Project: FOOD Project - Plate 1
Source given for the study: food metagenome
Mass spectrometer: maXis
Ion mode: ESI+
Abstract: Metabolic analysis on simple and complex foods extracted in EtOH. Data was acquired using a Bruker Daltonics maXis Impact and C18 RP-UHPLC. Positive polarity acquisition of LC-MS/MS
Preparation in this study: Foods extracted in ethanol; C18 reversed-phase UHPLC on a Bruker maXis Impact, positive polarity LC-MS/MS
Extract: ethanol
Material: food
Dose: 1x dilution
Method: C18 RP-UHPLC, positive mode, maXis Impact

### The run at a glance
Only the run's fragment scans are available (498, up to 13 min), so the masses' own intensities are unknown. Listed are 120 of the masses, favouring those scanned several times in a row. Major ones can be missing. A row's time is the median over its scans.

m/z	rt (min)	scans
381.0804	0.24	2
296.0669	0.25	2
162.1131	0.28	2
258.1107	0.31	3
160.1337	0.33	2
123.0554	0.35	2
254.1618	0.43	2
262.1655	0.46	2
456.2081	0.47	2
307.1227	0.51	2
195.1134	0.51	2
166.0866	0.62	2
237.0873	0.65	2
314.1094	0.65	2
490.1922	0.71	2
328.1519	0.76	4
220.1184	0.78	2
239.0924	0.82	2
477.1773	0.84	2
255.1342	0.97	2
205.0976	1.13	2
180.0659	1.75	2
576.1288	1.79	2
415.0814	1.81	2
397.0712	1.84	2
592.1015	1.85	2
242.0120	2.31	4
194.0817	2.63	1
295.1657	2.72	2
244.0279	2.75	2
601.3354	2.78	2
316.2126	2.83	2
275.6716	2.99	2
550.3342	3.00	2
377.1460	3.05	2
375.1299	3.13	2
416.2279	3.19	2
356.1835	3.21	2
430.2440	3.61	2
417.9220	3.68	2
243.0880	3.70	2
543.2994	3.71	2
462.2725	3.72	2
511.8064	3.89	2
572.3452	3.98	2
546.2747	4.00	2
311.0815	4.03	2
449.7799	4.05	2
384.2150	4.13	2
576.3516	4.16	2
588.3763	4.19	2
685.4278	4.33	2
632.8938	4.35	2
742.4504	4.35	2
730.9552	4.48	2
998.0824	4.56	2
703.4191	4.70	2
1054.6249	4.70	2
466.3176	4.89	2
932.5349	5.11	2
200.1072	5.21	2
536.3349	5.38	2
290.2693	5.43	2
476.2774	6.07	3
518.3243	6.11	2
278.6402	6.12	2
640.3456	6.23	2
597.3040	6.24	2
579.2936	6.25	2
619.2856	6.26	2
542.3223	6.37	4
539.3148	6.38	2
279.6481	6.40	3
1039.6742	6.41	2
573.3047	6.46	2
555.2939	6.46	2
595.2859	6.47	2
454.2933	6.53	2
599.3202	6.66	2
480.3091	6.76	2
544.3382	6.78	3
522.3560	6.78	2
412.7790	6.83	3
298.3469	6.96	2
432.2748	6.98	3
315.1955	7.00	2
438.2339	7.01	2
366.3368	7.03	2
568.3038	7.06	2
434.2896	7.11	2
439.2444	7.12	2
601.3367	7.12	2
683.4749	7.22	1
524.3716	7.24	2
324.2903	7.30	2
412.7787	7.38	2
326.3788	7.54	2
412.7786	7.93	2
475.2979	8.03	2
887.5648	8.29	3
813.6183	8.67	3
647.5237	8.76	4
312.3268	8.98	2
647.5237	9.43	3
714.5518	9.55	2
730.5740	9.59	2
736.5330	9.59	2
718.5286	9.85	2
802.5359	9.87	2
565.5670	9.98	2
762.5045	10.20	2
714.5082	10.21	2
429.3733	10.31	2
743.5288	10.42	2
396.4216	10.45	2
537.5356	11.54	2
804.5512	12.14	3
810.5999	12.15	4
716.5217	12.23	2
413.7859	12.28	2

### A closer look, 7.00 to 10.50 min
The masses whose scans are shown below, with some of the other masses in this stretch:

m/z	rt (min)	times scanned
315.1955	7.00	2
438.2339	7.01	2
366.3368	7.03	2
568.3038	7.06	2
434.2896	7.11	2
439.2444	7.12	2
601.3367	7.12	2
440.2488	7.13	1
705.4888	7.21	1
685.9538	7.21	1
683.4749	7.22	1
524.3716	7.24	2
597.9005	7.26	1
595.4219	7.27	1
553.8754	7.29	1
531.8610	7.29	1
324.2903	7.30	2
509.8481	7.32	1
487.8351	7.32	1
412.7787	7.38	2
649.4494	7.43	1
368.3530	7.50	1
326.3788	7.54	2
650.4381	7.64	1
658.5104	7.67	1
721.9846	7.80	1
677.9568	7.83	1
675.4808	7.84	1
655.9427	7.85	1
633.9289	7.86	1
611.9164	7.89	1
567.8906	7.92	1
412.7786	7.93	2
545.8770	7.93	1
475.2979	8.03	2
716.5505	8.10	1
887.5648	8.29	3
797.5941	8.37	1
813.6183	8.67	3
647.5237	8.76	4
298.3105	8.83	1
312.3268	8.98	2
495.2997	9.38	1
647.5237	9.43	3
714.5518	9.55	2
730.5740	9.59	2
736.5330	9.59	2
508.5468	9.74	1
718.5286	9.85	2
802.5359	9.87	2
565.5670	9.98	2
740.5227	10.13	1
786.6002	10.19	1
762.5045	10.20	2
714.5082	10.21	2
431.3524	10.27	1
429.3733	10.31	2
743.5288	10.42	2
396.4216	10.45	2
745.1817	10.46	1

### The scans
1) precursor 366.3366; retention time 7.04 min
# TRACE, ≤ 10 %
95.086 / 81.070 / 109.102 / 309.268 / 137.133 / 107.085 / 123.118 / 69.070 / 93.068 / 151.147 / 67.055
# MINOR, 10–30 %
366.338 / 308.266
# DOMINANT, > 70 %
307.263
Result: Ion C23H44NO2+, likely [M]+ of C23H44NO2; structure open.
Assigned peaks: 81.070 C6H9+; 95.086 C7H11+; 109.102 C8H13+; 307.263 C20H35O2+ (loss of C3H9N); 366.338 C23H44NO2+ precursor

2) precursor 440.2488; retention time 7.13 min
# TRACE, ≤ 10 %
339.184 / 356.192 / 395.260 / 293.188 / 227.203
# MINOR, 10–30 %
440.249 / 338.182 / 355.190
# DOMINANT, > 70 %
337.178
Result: Ion C25H36NaO5+, likely [M+Na]+ of C25H36O5; structure open. The selected precursor is its M+1 isotope peak.

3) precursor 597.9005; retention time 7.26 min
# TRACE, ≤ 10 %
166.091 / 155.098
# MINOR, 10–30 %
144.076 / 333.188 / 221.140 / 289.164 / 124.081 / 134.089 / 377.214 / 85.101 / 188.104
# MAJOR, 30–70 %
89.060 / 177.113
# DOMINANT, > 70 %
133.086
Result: By mass alone: 144.076 C5H10N3O2+, 133.086 C6H13O3+, 89.060 C4H9O2+, 85.101 C6H13+. No formula scored well. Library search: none.

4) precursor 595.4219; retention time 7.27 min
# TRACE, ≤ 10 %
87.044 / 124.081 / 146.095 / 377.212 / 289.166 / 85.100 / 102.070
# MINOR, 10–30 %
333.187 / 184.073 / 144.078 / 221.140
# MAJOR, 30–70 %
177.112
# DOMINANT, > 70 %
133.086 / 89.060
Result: By mass alone: 89.060 C4H9O2+, 87.044 C4H7O2+. No formula scored well. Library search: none.

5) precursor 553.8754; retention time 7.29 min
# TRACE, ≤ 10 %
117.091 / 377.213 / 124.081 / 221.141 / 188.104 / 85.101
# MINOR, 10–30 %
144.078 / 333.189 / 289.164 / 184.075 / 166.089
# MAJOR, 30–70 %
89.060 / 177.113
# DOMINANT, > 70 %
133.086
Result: By mass alone: 133.086 C6H13O3+, 117.091 C6H13O2+, 89.060 C4H9O2+, 85.101 C6H13+. No formula scored well. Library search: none.

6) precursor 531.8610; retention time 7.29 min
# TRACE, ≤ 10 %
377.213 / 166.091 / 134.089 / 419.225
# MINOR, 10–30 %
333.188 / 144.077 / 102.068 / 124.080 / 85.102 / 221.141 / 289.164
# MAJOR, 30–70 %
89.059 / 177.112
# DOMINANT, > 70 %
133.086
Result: By mass alone: 133.086 C6H13O3+, 89.059 C4H9O2+, 85.102 C6H13+. No formula scored well. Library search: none.

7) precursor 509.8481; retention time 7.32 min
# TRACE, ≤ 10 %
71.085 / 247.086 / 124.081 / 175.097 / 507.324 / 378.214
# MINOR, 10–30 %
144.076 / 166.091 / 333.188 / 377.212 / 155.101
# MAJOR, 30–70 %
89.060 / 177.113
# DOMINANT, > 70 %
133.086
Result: By mass alone: 133.086 C6H13O3+, 89.060 C4H9O2+, 71.085 C5H11+. No formula scored well. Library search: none.

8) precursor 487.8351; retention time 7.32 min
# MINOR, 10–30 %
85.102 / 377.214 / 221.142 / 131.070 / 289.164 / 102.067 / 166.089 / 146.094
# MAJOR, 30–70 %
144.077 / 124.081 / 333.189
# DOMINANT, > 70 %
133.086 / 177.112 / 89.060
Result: By mass alone: 133.086 C6H13O3+, 89.060 C4H9O2+. No formula scored well. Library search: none.

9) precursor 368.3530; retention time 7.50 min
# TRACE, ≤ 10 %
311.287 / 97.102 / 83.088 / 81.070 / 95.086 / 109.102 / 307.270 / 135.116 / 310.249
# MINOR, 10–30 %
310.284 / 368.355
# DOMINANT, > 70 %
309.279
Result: Tentatively the lipid FA 18:1 ester of choline (C23H46NO2, [M]+).
Assigned peaks: 309.279 C20H37O2+ (loss of C3H9N); 368.355 C23H46NO2+ precursor

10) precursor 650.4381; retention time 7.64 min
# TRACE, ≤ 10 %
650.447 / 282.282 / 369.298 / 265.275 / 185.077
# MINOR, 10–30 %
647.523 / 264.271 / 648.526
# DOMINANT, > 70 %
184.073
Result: Probably PC 25:1;O, C33H64NO9P, as [M+H]+.
Assigned peaks: 184.073 C5H15NO4P+; 650.447 C33H65NO9P+ precursor

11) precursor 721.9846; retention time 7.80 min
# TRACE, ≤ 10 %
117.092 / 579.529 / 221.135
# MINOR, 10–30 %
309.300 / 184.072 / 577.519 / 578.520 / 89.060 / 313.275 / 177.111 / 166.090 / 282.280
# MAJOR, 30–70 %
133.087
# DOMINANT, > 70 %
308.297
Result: By mass alone: 133.087 C6H13O3+, 89.060 C4H9O2+. No formula scored well. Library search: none.

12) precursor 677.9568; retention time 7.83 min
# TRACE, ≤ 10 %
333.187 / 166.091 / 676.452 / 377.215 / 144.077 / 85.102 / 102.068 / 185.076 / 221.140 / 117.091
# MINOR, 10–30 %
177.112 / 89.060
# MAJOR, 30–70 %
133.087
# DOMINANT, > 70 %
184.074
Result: By mass alone: 133.087 C6H13O3+, 89.060 C4H9O2+. No formula scored well. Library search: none.

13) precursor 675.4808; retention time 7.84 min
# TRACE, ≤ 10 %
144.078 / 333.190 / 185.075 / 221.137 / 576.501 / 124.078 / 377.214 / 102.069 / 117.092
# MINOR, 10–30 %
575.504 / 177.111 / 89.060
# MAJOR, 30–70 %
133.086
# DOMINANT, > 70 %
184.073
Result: By mass alone: 133.086 C6H13O3+, 89.060 C4H9O2+. No formula scored well. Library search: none.

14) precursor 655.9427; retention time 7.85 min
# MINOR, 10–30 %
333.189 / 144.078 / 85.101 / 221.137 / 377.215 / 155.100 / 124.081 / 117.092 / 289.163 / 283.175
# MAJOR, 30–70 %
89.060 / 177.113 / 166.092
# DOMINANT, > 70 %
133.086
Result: By mass alone: 133.086 C6H13O3+, 117.092 C6H13O2+, 89.060 C4H9O2+, 85.101 C6H13+. No formula scored well. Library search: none.

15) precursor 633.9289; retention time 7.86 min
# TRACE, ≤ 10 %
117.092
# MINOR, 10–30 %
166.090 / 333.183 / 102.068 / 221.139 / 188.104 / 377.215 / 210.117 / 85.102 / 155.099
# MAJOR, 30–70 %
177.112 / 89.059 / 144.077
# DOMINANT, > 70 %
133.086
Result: By mass alone: 117.092 C6H13O2+, 89.059 C4H9O2+. No formula scored well. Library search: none.

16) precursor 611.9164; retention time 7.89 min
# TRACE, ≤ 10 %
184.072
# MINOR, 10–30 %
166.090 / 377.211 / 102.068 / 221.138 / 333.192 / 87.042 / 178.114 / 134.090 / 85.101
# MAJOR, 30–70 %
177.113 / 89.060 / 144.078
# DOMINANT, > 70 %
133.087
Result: By mass alone: 133.087 C6H13O3+, 89.060 C4H9O2+, 85.101 C6H13+. No formula scored well. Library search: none.

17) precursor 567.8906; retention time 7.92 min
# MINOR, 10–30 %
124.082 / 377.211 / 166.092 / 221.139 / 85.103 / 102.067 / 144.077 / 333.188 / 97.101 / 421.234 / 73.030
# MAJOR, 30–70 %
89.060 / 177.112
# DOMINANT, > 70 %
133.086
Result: By mass alone: 144.077 C5H10N3O2+, 133.086 C6H13O3+, 97.101 C7H13+, 89.060 C4H9O2+. No formula scored well. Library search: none.

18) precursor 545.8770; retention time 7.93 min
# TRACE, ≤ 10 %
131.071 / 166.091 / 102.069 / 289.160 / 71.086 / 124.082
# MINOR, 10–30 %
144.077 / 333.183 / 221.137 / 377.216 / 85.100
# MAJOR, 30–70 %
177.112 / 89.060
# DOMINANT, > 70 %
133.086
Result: By mass alone: 131.071 C6H11O3+, 89.060 C4H9O2+. No formula scored well. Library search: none.

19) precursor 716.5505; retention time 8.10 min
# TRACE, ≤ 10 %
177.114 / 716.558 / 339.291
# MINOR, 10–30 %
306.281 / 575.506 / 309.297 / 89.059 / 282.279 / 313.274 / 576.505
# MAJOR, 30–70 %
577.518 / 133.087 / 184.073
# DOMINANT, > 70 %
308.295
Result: By mass alone: 89.059 C4H9O2+. No formula scored well. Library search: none.

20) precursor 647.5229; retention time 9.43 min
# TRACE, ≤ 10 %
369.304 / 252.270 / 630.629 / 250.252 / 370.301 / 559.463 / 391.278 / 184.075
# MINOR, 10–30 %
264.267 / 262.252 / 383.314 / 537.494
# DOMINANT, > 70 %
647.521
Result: Composition C38H72NaO6+; not identified further. This scan alone may not settle the call.

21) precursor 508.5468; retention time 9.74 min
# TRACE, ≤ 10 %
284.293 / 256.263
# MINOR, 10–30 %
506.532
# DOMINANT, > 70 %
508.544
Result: Composition C34H70NO+; not identified further.

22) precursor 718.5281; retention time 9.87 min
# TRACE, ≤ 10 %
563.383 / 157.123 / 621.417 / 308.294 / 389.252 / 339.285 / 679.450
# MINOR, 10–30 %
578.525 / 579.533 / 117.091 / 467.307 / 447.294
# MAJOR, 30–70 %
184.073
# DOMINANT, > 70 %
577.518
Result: By mass alone: 157.123 C9H17O2+, 117.091 C6H13O2+. No formula scored well. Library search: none.

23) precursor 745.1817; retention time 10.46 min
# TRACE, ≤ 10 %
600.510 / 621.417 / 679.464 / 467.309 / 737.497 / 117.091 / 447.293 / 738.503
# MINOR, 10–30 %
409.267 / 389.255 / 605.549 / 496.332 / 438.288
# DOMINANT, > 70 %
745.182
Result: By mass alone: 117.091 C6H13O2+. No formula scored well. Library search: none.

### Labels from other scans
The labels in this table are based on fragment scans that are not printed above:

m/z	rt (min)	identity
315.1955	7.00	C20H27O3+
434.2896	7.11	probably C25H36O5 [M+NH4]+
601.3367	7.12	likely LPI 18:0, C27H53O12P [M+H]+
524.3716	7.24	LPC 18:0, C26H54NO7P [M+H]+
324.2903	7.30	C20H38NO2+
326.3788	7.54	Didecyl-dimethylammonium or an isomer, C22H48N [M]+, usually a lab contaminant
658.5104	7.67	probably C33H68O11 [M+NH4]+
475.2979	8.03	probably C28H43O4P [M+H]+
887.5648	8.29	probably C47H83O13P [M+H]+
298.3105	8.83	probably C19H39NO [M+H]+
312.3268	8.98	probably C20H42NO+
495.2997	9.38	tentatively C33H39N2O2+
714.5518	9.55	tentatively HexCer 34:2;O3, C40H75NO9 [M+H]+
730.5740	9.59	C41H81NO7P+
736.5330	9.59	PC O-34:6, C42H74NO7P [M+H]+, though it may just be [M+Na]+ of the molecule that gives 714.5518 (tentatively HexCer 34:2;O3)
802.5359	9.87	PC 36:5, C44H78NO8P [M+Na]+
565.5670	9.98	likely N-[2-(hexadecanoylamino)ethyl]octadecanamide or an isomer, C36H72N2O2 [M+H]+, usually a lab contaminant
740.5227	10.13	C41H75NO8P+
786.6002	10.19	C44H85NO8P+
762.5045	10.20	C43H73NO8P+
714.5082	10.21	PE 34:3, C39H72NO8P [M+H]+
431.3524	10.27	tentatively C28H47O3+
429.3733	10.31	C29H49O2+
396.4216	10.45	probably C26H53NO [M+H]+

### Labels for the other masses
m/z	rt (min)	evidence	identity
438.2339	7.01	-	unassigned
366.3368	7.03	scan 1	probably C23H44NO2 [M]+
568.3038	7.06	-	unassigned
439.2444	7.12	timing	probably [M+Na]+ of the molecule that gives 434.2896 (C25H36O5)
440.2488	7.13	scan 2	perhaps an isotope peak of C25H36NaO5+
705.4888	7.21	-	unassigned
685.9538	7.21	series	likely a PEG-type polymer or detergent, in a series 44.026 Da apart in neutral mass
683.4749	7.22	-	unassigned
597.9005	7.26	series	likely a PEG-type polymer or detergent, in a series 44.026 Da apart in neutral mass
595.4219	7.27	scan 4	unassigned
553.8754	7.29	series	likely a PEG-type polymer or detergent, in a series 44.026 Da apart in neutral mass
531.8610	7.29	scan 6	unassigned
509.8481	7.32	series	likely a PEG-type polymer or detergent, in a series 44.026 Da apart in neutral mass
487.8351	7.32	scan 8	unassigned
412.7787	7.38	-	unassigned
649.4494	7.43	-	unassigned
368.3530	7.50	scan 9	tentatively FA 18:1 ester of choline, C23H46NO2 [M]+
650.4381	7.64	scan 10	likely PC 25:1;O, C33H64NO9P [M+H]+
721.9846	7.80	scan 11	unassigned
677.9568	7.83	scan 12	unassigned
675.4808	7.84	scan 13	unassigned
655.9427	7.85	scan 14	unassigned
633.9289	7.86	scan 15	unassigned
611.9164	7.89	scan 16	unassigned
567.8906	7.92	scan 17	unassigned
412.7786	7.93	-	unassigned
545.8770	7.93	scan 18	unassigned
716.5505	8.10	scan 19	unassigned
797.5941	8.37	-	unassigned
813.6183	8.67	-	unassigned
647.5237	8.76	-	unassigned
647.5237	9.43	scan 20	probably C38H72NaO6+
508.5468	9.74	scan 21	probably C34H70NO+
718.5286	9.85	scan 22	unassigned
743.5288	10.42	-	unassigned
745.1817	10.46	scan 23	unassigned

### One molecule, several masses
- At 7.11 min, 2 masses probably come from one molecule, C25H36O5: 434.2896 [M+NH4]+ and 439.2444 [M+Na]+.